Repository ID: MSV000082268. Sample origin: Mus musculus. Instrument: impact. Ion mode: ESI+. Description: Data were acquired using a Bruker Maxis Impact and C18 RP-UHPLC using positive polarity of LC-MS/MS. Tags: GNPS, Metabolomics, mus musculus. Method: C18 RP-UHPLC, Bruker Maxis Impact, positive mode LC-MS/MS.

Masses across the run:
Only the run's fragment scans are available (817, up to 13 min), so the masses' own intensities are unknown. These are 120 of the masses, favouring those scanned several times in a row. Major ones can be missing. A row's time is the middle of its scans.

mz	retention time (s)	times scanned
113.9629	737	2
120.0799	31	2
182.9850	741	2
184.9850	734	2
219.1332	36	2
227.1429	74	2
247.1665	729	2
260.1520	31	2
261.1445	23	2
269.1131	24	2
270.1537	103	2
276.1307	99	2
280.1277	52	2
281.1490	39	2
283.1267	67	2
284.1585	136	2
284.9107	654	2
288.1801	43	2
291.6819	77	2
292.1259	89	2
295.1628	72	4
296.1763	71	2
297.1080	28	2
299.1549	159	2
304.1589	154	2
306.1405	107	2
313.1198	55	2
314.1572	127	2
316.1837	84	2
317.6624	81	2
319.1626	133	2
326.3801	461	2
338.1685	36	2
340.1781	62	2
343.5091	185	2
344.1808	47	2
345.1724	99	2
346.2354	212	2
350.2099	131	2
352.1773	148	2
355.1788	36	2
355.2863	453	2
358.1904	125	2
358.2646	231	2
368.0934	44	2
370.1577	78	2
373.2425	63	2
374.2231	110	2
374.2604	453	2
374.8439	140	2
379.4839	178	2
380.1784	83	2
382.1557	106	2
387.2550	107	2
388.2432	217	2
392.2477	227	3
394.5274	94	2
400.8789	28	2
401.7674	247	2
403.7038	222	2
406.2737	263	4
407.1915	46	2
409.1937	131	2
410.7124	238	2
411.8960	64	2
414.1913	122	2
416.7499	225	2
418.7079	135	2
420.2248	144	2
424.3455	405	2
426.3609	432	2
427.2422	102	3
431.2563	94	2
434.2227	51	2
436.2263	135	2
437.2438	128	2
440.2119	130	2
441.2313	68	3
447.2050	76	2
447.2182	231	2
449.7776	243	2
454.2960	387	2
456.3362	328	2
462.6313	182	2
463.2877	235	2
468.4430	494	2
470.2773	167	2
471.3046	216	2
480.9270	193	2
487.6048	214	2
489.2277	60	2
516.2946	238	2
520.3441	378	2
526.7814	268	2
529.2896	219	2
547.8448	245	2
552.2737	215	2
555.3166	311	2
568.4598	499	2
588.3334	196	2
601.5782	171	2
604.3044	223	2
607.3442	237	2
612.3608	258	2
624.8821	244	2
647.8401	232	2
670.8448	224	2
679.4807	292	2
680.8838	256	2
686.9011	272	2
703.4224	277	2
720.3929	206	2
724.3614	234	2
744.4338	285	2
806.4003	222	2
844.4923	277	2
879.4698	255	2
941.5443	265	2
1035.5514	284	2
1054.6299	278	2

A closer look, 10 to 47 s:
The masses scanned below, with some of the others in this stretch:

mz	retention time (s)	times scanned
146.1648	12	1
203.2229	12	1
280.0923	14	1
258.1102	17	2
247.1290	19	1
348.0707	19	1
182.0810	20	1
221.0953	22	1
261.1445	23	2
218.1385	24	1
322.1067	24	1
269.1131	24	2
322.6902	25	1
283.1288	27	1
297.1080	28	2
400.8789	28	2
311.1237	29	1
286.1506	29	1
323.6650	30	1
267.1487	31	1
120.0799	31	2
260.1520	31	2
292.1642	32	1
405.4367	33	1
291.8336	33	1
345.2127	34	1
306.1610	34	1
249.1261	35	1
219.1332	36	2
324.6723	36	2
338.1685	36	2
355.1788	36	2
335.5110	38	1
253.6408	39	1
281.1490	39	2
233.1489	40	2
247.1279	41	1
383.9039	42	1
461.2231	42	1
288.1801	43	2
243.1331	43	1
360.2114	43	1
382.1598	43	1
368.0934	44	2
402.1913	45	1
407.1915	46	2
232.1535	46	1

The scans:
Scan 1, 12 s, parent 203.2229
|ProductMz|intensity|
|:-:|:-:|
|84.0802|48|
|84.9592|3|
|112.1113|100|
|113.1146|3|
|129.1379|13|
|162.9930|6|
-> Likely Spermine, NCCCNCCCCNCCCN (C10H26N4, [M+H]+). Much of the strong signal is not assigned to this ion.

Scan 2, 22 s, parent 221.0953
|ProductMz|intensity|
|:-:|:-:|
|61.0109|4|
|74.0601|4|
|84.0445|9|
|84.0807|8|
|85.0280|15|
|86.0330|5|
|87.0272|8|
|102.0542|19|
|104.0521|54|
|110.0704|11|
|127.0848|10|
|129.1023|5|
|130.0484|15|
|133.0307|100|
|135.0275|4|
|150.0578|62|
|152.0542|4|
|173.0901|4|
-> Ion C8H17N2O3S+, likely [M+H]+ of C8H16N2O3S; structure open.
Structure candidates for C8H16N2O3S [M+H]+, most likely first:
- Alanyl-methionine, CSCCC(NC(=O)C(C)N)C(=O)O (27%)
- 2-(3-aminopropanoylamino)-4-methylsulfanylbutanoic acid, CSCCC(NC(=O)CCN)C(=O)O (19%)
- other (54%)
Peak formulas, by exact mass:
- 150.0578 C5H12NO2S+ loss of C3H5NO
- 104.0521 C4H10NS+
- 102.0542 C4H8NO2+
- 87.0272 C4H7S+
- 85.0280 C4H5O2+
- 84.0807 C5H10N+
- 84.0445 C4H6NO+
- 61.0109 C2H5S+

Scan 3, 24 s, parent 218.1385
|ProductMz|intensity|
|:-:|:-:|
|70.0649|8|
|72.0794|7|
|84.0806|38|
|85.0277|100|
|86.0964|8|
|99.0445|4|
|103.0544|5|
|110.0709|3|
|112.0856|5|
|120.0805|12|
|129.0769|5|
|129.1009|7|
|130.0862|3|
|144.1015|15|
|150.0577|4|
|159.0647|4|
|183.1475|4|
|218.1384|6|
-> By mass alone: 86.0964 C5H12N+, 84.0806 C5H10N+, 70.0649 C4H8N+. Commonly read as 84.0806 (lysine or pipecolate immonium), though other structures fit. No confident formula. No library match.

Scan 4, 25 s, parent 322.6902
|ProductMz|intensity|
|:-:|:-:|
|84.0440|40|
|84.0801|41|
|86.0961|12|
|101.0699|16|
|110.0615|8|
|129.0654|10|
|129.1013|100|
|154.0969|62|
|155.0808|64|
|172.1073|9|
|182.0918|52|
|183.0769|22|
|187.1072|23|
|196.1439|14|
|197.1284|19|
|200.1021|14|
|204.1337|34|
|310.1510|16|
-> By mass alone: 86.0961 C5H12N+, 84.0801 C5H10N+, 84.0440 C4H6NO+. Commonly read as 84.0801 (lysine or pipecolate immonium), 84.0440 (glutamate or glutamine fragment), though other structures fit. No confident formula. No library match.

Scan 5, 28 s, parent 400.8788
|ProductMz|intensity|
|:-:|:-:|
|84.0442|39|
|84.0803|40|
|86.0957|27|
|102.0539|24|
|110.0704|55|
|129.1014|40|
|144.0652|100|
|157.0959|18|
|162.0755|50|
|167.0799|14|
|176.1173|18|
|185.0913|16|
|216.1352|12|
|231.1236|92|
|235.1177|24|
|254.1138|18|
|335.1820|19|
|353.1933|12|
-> By mass alone: 144.0652 C6H10NO3+, 86.0957 C5H12N+, 84.0803 C5H10N+, 84.0442 C4H6NO+. Commonly read as 86.0957 (leucine or isoleucine immonium), 84.0803 (lysine or pipecolate immonium), 84.0442 (glutamate or glutamine fragment), though other structures fit. No confident formula. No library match.

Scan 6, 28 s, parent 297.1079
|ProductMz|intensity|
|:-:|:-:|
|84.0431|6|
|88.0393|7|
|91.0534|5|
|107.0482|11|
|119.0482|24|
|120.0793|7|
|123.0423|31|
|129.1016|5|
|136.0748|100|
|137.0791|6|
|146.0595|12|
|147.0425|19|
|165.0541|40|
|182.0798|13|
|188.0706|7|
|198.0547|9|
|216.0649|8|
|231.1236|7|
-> Composition C13H17N2O6+; not identified further.

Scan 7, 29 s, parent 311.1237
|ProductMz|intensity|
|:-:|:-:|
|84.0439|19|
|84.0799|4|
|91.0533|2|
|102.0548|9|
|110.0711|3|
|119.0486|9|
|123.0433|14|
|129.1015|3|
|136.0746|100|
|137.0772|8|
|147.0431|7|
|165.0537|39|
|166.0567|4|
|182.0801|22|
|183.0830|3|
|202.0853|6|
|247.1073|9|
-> Likely Glutamyltyrosine, NC(CCC(=O)NC(Cc1ccc(O)cc1)C(=O)O)C(=O)O (C14H18N2O6, [M+H]+).

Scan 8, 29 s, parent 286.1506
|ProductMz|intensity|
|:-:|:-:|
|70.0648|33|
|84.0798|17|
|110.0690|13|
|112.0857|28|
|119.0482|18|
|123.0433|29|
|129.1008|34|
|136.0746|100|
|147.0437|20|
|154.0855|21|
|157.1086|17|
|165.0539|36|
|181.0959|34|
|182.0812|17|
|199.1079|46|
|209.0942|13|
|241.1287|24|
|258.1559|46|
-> Composition C11H20N5O4+; not identified further.
Structure candidates for C11H19N5O4 [M+H]+, most likely first:
- cyclo(L-arginyl-glutamyl), N=C(N)NCCCC1NC(=O)C(CCC(=O)O)NC1=O (13%)
- other (87%)
Peak formulas, by exact mass:
- 258.1559 C10H20N5O3+ loss of CO
- 241.1287 C10H17N4O3+ loss of CH3NO
- 199.1079 C9H15N2O3+ loss of C2H5N3O
- 182.0812 C9H12NO3+
- 181.0959 C7H11N5O+•
- 157.1086 C6H13N4O+
- 154.0855 C6H10N4O+•
- 136.0746 C6H8N4+•
- 119.0482 C6H5N3+•
- 84.0798 C5H10N+
- 70.0648 C4H8N+

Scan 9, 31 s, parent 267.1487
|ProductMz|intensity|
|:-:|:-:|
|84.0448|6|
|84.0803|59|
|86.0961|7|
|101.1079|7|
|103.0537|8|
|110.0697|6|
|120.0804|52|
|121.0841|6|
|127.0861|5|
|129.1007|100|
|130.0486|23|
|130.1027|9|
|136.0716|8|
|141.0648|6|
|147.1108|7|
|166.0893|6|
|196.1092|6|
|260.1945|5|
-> By mass alone: 101.1079 C5H13N2+, 86.0961 C5H12N+, 84.0803 C5H10N+, 84.0448 C4H6NO+. Commonly read as 84.0803 (lysine or pipecolate immonium), though other structures fit. No confident formula. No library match.

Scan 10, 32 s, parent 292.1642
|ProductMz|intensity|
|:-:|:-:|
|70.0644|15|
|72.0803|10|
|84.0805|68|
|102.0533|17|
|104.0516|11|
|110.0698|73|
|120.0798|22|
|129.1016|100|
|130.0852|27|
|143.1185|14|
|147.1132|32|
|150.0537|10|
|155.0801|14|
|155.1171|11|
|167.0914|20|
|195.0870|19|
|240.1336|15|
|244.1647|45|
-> By mass alone: 84.0805 C5H10N+, 72.0803 C4H10N+, 70.0644 C4H8N+. Commonly read as 84.0805 (lysine or pipecolate immonium), 70.0644 (proline immonium), though other structures fit. No confident formula. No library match.

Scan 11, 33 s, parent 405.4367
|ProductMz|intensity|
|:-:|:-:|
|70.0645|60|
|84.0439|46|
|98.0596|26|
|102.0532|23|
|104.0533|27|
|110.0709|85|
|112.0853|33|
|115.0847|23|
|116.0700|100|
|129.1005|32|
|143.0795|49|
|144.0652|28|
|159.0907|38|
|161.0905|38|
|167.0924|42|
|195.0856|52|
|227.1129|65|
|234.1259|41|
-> By mass alone: 116.0700 C5H10NO2+, 110.0709 C5H8N3+, 84.0439 C4H6NO+, 70.0645 C4H8N+. Commonly read as 110.0709 (histidine immonium), 84.0439 (glutamate or glutamine fragment), 70.0645 (proline immonium), though other structures fit. No confident formula. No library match.

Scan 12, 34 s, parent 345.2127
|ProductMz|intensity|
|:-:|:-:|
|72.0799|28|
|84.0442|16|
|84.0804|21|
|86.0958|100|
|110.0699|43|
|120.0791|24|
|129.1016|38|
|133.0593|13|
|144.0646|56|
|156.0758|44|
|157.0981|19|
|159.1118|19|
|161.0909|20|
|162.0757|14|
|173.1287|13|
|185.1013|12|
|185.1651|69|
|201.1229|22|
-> By mass alone: 86.0958 C5H12N+, 84.0804 C5H10N+, 84.0442 C4H6NO+, 72.0799 C4H10N+. Commonly read as 86.0958 (leucine or isoleucine immonium), 84.0804 (lysine or pipecolate immonium), 84.0442 (glutamate or glutamine fragment), though other structures fit. No confident formula. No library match.

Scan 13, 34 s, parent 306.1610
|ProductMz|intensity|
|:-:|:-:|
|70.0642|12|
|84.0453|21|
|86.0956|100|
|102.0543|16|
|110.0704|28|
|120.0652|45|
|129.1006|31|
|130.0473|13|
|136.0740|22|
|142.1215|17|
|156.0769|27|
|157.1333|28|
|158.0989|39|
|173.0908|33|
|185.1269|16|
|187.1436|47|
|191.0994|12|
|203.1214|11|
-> By mass alone: 102.0543 C4H8NO2+, 86.0956 C5H12N+, 84.0453 C4H6NO+, 70.0642 C4H8N+. Commonly read as 86.0956 (leucine or isoleucine immonium), 84.0453 (glutamate or glutamine fragment), though other structures fit. No confident formula. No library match.

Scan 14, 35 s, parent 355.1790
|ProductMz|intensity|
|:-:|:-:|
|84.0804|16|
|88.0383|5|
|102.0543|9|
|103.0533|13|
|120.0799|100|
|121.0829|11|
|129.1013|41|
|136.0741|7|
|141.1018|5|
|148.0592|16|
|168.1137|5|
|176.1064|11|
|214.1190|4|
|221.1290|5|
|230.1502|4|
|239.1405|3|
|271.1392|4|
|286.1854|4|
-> By mass alone: 102.0543 C4H8NO2+, 84.0804 C5H10N+. Commonly read as 84.0804 (lysine or pipecolate immonium), though other structures fit. No confident formula. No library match.

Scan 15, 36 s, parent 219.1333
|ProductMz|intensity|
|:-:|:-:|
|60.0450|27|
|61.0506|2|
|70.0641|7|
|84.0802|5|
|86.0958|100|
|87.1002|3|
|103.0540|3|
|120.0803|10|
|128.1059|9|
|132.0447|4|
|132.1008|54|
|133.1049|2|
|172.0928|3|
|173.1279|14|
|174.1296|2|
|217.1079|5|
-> Likely Serylleucine, CC(C)CC(NC(=O)C(N)CO)C(=O)O or a close isomer (C9H18N2O4, [M+H]+).
Structure candidates for C9H18N2O4 [M+H]+, most likely first:
- Serylleucine, CC(C)CC(NC(=O)C(N)CO)C(=O)O (48%)
- other (52%)
Peak formulas, by exact mass:
- 173.1279 C8H17N2O2+ loss of CH2O2
- 86.0958 C5H12N+
- 84.0802 C5H10N+
- 60.0450 C2H6NO+

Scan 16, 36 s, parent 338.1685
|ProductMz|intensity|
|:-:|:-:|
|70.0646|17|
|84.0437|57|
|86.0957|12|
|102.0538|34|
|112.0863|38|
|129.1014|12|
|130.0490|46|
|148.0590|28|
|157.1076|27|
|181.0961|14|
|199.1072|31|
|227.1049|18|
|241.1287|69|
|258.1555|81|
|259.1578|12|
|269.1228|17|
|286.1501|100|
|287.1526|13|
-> By mass alone: 86.0957 C5H12N+, 70.0646 C4H8N+. Commonly read as 70.0646 (proline immonium), though other structures fit. No confident formula. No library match.

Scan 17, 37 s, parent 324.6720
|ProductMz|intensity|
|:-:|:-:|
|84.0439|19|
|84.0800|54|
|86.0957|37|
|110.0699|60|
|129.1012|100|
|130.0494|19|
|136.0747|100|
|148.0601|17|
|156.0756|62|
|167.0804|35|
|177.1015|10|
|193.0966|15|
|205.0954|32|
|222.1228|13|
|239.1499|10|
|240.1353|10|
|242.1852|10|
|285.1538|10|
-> By mass alone: 86.0957 C5H12N+, 84.0800 C5H10N+, 84.0439 C4H6NO+. Commonly read as 86.0957 (leucine or isoleucine immonium), 84.0800 (lysine or pipecolate immonium), 84.0439 (glutamate or glutamine fragment), though other structures fit. No confident formula. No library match.

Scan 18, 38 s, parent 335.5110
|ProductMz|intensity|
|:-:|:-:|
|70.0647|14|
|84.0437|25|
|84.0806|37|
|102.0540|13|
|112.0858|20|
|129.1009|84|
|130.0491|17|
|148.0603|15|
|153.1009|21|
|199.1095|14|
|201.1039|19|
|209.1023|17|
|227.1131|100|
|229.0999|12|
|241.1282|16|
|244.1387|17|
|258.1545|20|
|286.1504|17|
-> By mass alone: 84.0806 C5H10N+, 70.0647 C4H8N+. Commonly read as 84.0806 (lysine or pipecolate immonium), though other structures fit. No confident formula. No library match.

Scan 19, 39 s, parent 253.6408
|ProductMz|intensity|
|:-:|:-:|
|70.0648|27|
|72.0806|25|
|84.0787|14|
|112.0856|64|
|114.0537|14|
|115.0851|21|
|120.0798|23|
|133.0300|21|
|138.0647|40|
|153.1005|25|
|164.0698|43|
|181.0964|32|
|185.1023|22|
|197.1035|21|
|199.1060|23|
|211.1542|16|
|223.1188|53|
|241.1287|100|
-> No confident formula. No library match.

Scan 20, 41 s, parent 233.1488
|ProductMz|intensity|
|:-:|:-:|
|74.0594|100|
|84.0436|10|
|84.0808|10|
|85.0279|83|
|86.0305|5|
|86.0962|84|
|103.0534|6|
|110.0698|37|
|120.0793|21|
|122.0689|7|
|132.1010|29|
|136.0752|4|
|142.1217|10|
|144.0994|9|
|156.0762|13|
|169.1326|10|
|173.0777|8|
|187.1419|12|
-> Losses from the precursor: CH2O2 to 187.1419, CH2O2 + H2O to 169.1326. By mass alone: 86.0962 C5H12N+, 84.0808 C5H10N+, 74.0594 C3H8NO+. Commonly read as 86.0962 (leucine or isoleucine immonium), though other structures fit. No confident formula. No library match.

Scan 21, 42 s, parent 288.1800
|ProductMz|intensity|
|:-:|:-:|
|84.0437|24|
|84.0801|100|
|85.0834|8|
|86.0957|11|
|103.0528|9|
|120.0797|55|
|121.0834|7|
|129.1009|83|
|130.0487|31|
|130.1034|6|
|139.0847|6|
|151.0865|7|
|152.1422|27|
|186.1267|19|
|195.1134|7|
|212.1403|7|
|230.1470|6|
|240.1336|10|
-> By mass alone: 86.0957 C5H12N+, 84.0801 C5H10N+. Commonly read as 84.0801 (lysine or pipecolate immonium), though other structures fit. No confident formula. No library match.

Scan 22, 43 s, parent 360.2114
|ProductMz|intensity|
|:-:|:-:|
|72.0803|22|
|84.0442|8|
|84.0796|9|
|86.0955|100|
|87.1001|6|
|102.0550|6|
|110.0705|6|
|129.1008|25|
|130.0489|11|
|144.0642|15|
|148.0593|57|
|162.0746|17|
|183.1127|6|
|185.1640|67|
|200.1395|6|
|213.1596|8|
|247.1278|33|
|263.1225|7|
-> By mass alone: 102.0550 C4H8NO2+, 84.0442 C4H6NO+, 72.0803 C4H10N+. No confident formula. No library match.

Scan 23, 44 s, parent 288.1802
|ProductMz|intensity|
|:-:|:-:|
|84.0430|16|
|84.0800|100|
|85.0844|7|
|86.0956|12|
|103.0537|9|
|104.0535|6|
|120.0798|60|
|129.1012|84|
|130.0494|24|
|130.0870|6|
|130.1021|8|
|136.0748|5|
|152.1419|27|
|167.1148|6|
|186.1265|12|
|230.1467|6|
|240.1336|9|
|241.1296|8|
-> By mass alone: 130.0870 C6H12NO2+, 86.0956 C5H12N+, 84.0800 C5H10N+. Commonly read as 84.0800 (lysine or pipecolate immonium), though other structures fit. No confident formula. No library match.

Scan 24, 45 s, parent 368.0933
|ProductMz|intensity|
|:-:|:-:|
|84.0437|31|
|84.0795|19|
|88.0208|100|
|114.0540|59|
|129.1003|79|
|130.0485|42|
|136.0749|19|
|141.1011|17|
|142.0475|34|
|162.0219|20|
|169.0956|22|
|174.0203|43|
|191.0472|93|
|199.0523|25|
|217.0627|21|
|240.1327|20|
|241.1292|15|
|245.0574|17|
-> No confident formula. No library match.

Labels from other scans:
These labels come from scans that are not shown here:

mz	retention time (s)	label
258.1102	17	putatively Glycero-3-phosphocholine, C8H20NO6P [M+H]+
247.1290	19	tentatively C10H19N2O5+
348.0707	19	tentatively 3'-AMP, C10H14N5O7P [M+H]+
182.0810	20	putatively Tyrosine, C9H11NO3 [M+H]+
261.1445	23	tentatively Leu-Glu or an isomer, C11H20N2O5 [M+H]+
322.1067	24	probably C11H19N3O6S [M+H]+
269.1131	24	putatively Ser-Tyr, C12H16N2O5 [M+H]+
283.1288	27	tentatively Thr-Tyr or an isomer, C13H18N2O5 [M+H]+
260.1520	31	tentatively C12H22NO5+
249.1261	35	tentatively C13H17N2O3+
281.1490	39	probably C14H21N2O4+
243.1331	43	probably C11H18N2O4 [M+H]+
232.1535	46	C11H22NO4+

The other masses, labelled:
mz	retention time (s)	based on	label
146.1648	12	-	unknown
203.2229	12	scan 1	likely Spermine, C10H26N4 [M+H]+ (the spectrum may be mixed)
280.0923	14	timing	probably [M+Na]+ of the molecule that gives 258.1102 (putatively Glycero-3-phosphocholine)
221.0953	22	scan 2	probably C8H16N2O3S [M+H]+
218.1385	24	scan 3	unknown
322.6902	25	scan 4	unknown
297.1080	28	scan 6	probably C13H17N2O6+
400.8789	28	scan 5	unknown
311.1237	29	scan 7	likely Glutamyltyrosine, C14H18N2O6 [M+H]+
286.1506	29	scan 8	C11H20N5O4+
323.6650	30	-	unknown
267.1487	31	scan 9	unknown
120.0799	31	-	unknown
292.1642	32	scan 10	unknown
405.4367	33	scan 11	unknown
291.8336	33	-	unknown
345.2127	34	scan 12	unknown
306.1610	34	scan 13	unknown
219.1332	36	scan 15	likely Serylleucine or an isomer, C9H18N2O4 [M+H]+
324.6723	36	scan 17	unknown
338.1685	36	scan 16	unknown
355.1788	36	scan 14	unknown
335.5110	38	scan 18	unknown
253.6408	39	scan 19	unknown
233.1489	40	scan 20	unknown
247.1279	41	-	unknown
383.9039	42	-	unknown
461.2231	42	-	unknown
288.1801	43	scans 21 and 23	unknown
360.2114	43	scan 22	unknown
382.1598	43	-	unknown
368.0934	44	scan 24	unknown
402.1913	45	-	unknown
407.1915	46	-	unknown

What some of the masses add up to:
- At 17 s, 2 masses probably come from one molecule, putatively Glycero-3-phosphocholine (C8H20NO6P): 258.1102 [M+H]+ and 280.0923 [M+Na]+.